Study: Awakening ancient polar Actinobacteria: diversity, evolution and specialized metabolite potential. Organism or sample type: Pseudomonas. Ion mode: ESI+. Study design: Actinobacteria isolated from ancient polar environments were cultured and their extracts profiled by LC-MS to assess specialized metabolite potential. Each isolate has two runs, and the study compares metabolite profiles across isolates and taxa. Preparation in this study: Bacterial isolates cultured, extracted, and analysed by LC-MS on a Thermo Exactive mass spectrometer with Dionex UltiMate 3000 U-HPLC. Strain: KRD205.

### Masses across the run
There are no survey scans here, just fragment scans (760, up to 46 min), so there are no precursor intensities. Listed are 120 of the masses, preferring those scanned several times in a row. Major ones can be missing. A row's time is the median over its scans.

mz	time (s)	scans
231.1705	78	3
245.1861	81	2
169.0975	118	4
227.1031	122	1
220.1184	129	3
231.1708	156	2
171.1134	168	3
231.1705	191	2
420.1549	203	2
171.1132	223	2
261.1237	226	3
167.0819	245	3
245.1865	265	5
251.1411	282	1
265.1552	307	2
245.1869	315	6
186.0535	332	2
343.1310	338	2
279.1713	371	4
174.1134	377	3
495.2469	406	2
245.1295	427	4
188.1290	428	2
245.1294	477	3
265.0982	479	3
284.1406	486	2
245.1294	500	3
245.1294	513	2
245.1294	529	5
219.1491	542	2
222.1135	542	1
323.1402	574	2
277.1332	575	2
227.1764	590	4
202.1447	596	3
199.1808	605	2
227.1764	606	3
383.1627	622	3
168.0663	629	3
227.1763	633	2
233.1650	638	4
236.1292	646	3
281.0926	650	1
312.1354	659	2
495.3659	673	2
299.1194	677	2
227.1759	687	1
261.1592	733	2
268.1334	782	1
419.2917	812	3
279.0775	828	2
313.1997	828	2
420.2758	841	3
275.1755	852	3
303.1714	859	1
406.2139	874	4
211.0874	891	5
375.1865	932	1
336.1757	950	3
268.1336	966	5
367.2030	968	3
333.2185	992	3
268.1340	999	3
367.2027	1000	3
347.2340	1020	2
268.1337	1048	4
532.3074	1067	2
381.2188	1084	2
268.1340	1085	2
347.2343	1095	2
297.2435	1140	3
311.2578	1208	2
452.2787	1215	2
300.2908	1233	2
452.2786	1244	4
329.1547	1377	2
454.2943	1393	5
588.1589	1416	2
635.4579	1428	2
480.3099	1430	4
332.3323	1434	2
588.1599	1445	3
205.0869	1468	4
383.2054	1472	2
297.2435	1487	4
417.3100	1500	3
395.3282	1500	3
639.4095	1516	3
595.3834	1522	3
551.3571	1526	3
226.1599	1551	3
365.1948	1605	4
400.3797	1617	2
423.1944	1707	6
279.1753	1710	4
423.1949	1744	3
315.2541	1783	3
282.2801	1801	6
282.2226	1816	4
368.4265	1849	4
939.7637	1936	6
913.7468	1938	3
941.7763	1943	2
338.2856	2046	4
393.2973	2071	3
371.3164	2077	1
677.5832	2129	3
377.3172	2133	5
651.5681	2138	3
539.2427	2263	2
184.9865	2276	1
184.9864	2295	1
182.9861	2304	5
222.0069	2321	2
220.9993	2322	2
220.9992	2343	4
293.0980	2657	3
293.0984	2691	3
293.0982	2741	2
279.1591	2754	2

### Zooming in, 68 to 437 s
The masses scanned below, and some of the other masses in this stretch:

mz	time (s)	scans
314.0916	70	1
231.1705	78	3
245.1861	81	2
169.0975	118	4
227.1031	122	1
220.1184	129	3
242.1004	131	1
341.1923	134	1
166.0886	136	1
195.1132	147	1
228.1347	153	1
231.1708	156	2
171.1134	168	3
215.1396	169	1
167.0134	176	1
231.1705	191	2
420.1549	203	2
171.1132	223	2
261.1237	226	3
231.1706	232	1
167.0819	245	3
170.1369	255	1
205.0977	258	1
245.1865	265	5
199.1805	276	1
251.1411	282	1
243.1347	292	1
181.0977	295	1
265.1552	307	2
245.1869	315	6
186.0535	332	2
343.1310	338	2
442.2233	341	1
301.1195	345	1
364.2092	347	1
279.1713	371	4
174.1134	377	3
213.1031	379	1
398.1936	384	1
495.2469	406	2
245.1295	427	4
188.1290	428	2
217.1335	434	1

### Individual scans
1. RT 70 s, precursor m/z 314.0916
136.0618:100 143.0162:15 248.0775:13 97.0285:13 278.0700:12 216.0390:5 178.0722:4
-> C11H16N5O4S+; most likely C11H15N5O4S as [M+H]+. No structure assigned. Class: 5'-deoxyribonucleosides.
Assigned peaks: m/z 278.0700 C11H12N5O2S+; m/z 248.0775 C10H10N5O3+; m/z 178.0722 C7H8N5O+; m/z 143.0162 C6H7O2S+; m/z 136.0618 C5H6N5+; m/z 97.0285 C5H5O2+

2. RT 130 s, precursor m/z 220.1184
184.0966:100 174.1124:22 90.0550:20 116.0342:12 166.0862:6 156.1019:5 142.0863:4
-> [M+H]+ of pantothenic acid (C9H17NO5); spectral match. OC(C(=O)NCCC(=O)O)C(C)(C)CO Regioisomers cannot be ruled out by MS2.
Assigned peaks: m/z 184.0966 C9H14NO3+; m/z 174.1124 C8H16NO3+; m/z 166.0862 C9H12NO2+; m/z 156.1019 C8H14NO2+; m/z 116.0342 C4H6NO3+; m/z 90.0550 C3H8NO2+

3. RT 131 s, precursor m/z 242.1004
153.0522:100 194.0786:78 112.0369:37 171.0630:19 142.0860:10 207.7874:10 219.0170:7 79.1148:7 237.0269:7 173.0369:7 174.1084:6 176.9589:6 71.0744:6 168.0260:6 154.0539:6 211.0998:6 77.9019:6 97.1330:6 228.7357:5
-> Comes out with scan 2, and together they fit one molecule, C9H17NO5, as [M+H]+ there and [M+Na]+ here. Tentatively pantothenic acid, CC(C)(CO)C(O)C(=O)NCCC(=O)O (C9H17NO5, [M+Na]+). This ion alone may not settle the call.
Assigned peaks: m/z 194.0786 C8H13NNaO3+; m/z 171.0630 C6H12NaO4+; m/z 153.0522 C6H10NaO3+; m/z 142.0860 C7H12NO2+; m/z 112.0369 C3H7NNaO2+

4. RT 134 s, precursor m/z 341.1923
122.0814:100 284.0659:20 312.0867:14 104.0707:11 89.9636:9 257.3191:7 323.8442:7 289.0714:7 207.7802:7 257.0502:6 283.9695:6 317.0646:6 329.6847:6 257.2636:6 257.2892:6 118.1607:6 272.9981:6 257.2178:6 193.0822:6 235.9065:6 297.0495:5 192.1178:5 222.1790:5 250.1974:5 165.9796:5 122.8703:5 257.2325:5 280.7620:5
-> By mass alone: 122.0814 C4H12NO3+, 104.0707 C4H10NO2+.

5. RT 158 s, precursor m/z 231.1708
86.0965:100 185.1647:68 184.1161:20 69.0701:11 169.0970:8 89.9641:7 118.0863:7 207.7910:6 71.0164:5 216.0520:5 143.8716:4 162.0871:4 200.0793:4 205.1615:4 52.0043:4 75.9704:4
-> C11H23N2O3+; most likely C11H22N2O3 as [M+H]+. No structure assigned. Class: Carboxylic acids and derivatives.
Possible structures for C11H22N2O3 [M+H]+ (probability): 18% H-Ile-Val-OH, CCC(C)C(N)C(=O)NC(C(=O)O)C(C)C; 5% Leucylvaline, CC(C)CC(N)C(=O)NC(C(=O)O)C(C)C; 3% CCCCNCC(=O)NC(C(=O)O)C(C)C; 74% other
Assigned peaks: m/z 185.1647 C10H21N2O+; m/z 169.0970 C8H13N2O2+; m/z 118.0863 C5H12NO2+; m/z 86.0965 C5H12N+; m/z 69.0701 C5H9+

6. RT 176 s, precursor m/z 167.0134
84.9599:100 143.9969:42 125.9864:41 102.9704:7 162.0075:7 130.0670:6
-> Likely inorganic or metal-containing ion.

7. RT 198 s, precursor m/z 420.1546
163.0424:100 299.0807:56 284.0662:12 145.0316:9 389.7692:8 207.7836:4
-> Formula candidates: C16H27N3O8P+ 0.11.

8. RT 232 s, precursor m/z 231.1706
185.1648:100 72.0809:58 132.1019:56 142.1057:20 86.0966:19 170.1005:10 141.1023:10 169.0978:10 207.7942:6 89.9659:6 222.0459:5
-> C11H23N2O3+; most likely C11H22N2O3 as [M+H]+. No structure assigned. Class: Carboxylic acids and derivatives.
Possible structures for C11H22N2O3 [M+H]+ (probability): 31% Valylleucine, CC(C)CC(NC(=O)C(N)C(C)C)C(=O)O; 69% other
Assigned peaks: m/z 185.1648 C10H21N2O+; m/z 169.0978 C8H13N2O2+; m/z 141.1023 C7H13N2O+; m/z 132.1019 C6H14NO2+; m/z 86.0966 C5H12N+; m/z 72.0809 C4H10N+

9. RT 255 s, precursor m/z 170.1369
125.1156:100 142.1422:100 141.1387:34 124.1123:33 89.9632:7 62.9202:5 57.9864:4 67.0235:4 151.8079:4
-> Tentative composition C9H17N2O+. The selected precursor is its M+1 isotope peak.

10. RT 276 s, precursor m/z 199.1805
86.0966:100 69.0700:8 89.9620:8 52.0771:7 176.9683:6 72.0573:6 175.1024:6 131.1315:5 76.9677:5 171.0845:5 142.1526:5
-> By mass alone: 86.0966 C5H12N+, 69.0700 C5H9+. Possible markers: 86.0966 (leucine or isoleucine immonium). Formula candidates: C11H23N2O+ 0.08.

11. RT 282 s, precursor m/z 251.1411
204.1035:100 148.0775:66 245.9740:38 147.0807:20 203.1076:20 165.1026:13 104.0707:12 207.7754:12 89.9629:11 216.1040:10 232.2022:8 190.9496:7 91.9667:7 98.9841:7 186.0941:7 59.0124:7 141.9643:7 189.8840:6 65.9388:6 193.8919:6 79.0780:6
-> Mass differences fit H2O + NH3 to 216.1040. By mass alone: 165.1026 C9H13N2O+, 104.0707 C4H10NO2+, 59.0124 C2H3O2+.

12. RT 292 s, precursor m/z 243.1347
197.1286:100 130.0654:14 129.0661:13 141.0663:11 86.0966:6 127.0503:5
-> C11H19N2O4+; most likely C11H18N2O4 as [M+H]+. No structure assigned. Class: Carboxylic acids and derivatives.
Assigned peaks: m/z 197.1286 C10H17N2O2+; m/z 141.0663 C6H9N2O2+; m/z 130.0654 C9H8N+; m/z 129.0661 C5H9N2O2+; m/z 127.0503 C5H7N2O2+; m/z 86.0966 C5H12N+

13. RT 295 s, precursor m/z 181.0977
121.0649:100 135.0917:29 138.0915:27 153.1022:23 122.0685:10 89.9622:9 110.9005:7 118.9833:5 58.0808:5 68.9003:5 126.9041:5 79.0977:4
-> Ion formula C9H13N2O2+; adduct and structure open.
Assigned peaks: m/z 153.1022 C8H13N2O+; m/z 138.0915 C8H12NO+; m/z 135.0917 C8H11N2+; m/z 121.0649 C8H9O+

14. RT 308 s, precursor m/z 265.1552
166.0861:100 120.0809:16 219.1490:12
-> C14H21N2O3+; most likely C14H20N2O3 as [M+H]+. No structure assigned. Class: Carboxylic acids and derivatives.
Assigned peaks: m/z 219.1490 C13H19N2O+; m/z 166.0861 C9H12NO2+; m/z 120.0809 C8H10N+

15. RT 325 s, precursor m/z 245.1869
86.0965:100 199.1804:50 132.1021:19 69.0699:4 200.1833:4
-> C12H25N2O3+; most likely C12H24N2O3 as [M+H]+. No structure assigned. Class: Carboxylic acids and derivatives.
Possible structures for C12H24N2O3 [M+H]+ (probability): 7% H-Leu-Ile-OH, CCC(C)C(NC(=O)C(N)CC(C)C)C(=O)O; 7% Isoleucylisoleucine, CCC(C)C(N)C(=O)NC(C(=O)O)C(C)CC; 5% Leucylleucine, CC(C)CC(N)C(=O)NC(CC(C)C)C(=O)O; 4% H-Ile-Leu-OH, CCC(C)C(N)C(=O)NC(CC(C)C)C(=O)O; 77% other
Assigned peaks: m/z 199.1804 C11H23N2O+; m/z 132.1021 C6H14NO2+; m/z 86.0965 C5H12N+; m/z 69.0699 C5H9+

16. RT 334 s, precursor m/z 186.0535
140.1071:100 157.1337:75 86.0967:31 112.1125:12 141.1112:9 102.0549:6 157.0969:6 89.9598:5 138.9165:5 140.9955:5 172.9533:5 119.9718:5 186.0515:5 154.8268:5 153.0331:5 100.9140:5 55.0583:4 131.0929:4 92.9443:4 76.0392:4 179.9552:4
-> Tentative composition C9H9NNaO2+. This ion alone may not settle the call. Some main peaks are unassigned, so the spectrum may be mixed.

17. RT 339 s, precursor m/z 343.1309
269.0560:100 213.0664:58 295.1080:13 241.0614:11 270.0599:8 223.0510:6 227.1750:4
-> Formula candidates: C18H19N2O5+ 0.30.

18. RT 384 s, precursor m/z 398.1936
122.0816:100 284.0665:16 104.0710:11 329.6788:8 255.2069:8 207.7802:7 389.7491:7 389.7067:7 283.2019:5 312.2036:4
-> By mass alone: 122.0816 C4H12NO3+, 104.0710 C4H10NO2+.

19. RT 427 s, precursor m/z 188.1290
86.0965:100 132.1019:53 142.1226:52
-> C9H18NO3+; most likely C9H17NO3 as [M+H]+. No structure assigned.
Possible structures for C9H17NO3 [M+H]+ (probability): 21% 4-methyl-2-(propanoylamino)pentanoic acid, CCC(=O)NC(CC(C)C)C(=O)O; 79% other
Assigned peaks: m/z 142.1226 C8H16NO+; m/z 132.1019 C6H14NO2+; m/z 86.0965 C5H12N+

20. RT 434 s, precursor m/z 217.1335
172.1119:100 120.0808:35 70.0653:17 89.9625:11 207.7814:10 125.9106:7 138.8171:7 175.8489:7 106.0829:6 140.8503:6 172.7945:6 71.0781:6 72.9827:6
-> Ion formula C13H17N2O+; adduct and structure open. Possibly formed in the source.
Assigned peaks: m/z 172.1119 C12H14N+; m/z 120.0808 C8H10N+; m/z 70.0653 C4H8N+

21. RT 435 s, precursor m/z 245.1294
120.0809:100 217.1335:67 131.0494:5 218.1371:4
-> Ion formula C14H17N2O2+; adduct and structure open. Class: Carboxylic acids and derivatives.
Assigned peaks: m/z 217.1335 C13H17N2O+; m/z 131.0494 C9H7O+; m/z 120.0809 C8H10N+

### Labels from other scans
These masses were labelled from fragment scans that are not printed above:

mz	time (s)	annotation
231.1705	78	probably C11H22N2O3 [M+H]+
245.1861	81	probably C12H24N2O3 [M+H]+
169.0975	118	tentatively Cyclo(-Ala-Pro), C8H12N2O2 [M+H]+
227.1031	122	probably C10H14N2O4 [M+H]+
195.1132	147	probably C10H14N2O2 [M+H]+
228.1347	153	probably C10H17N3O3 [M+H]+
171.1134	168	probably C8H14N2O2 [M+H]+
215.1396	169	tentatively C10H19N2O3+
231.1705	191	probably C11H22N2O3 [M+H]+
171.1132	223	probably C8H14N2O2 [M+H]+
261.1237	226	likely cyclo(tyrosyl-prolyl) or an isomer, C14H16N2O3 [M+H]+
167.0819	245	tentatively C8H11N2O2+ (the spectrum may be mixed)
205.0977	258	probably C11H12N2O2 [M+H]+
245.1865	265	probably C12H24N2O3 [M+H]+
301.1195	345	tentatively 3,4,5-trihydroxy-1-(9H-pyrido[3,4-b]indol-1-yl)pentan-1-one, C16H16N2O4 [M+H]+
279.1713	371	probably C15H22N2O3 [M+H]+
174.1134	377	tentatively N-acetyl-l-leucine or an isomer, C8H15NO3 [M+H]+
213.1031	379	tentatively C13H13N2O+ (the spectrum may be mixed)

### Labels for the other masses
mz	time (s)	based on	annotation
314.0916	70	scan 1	probably C11H15N5O4S [M+H]+
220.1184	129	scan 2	putatively pantothenic acid, C9H17NO5 [M+H]+
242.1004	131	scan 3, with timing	probably [M+Na]+ of the molecule that gives 220.1184 (putatively pantothenic acid)
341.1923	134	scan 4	no label
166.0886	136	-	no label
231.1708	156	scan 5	probably C11H22N2O3 [M+H]+
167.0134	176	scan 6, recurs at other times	probably an inorganic or metal-containing ion (perhaps background, or a peak's tail)
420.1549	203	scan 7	no label
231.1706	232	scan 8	probably C11H22N2O3 [M+H]+
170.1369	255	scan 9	perhaps an isotope peak of C9H17N2O+
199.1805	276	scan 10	no label
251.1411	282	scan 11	no label
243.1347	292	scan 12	probably C11H18N2O4 [M+H]+
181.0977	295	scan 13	C9H13N2O2+
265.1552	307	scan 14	probably C14H20N2O3 [M+H]+
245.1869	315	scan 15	probably C12H24N2O3 [M+H]+
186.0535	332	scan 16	tentatively C9H9NNaO2+ (the spectrum may be mixed)
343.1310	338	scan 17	no label
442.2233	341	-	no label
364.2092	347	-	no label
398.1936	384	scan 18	no label
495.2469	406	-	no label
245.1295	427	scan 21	C14H17N2O2+
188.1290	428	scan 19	probably C9H17NO3 [M+H]+
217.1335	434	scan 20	probably C13H17N2O+

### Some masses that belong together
- At 129 s, 2 masses probably come from one molecule, putatively pantothenic acid (C9H17NO5): 220.1184 [M+H]+ and 242.1004 [M+Na]+.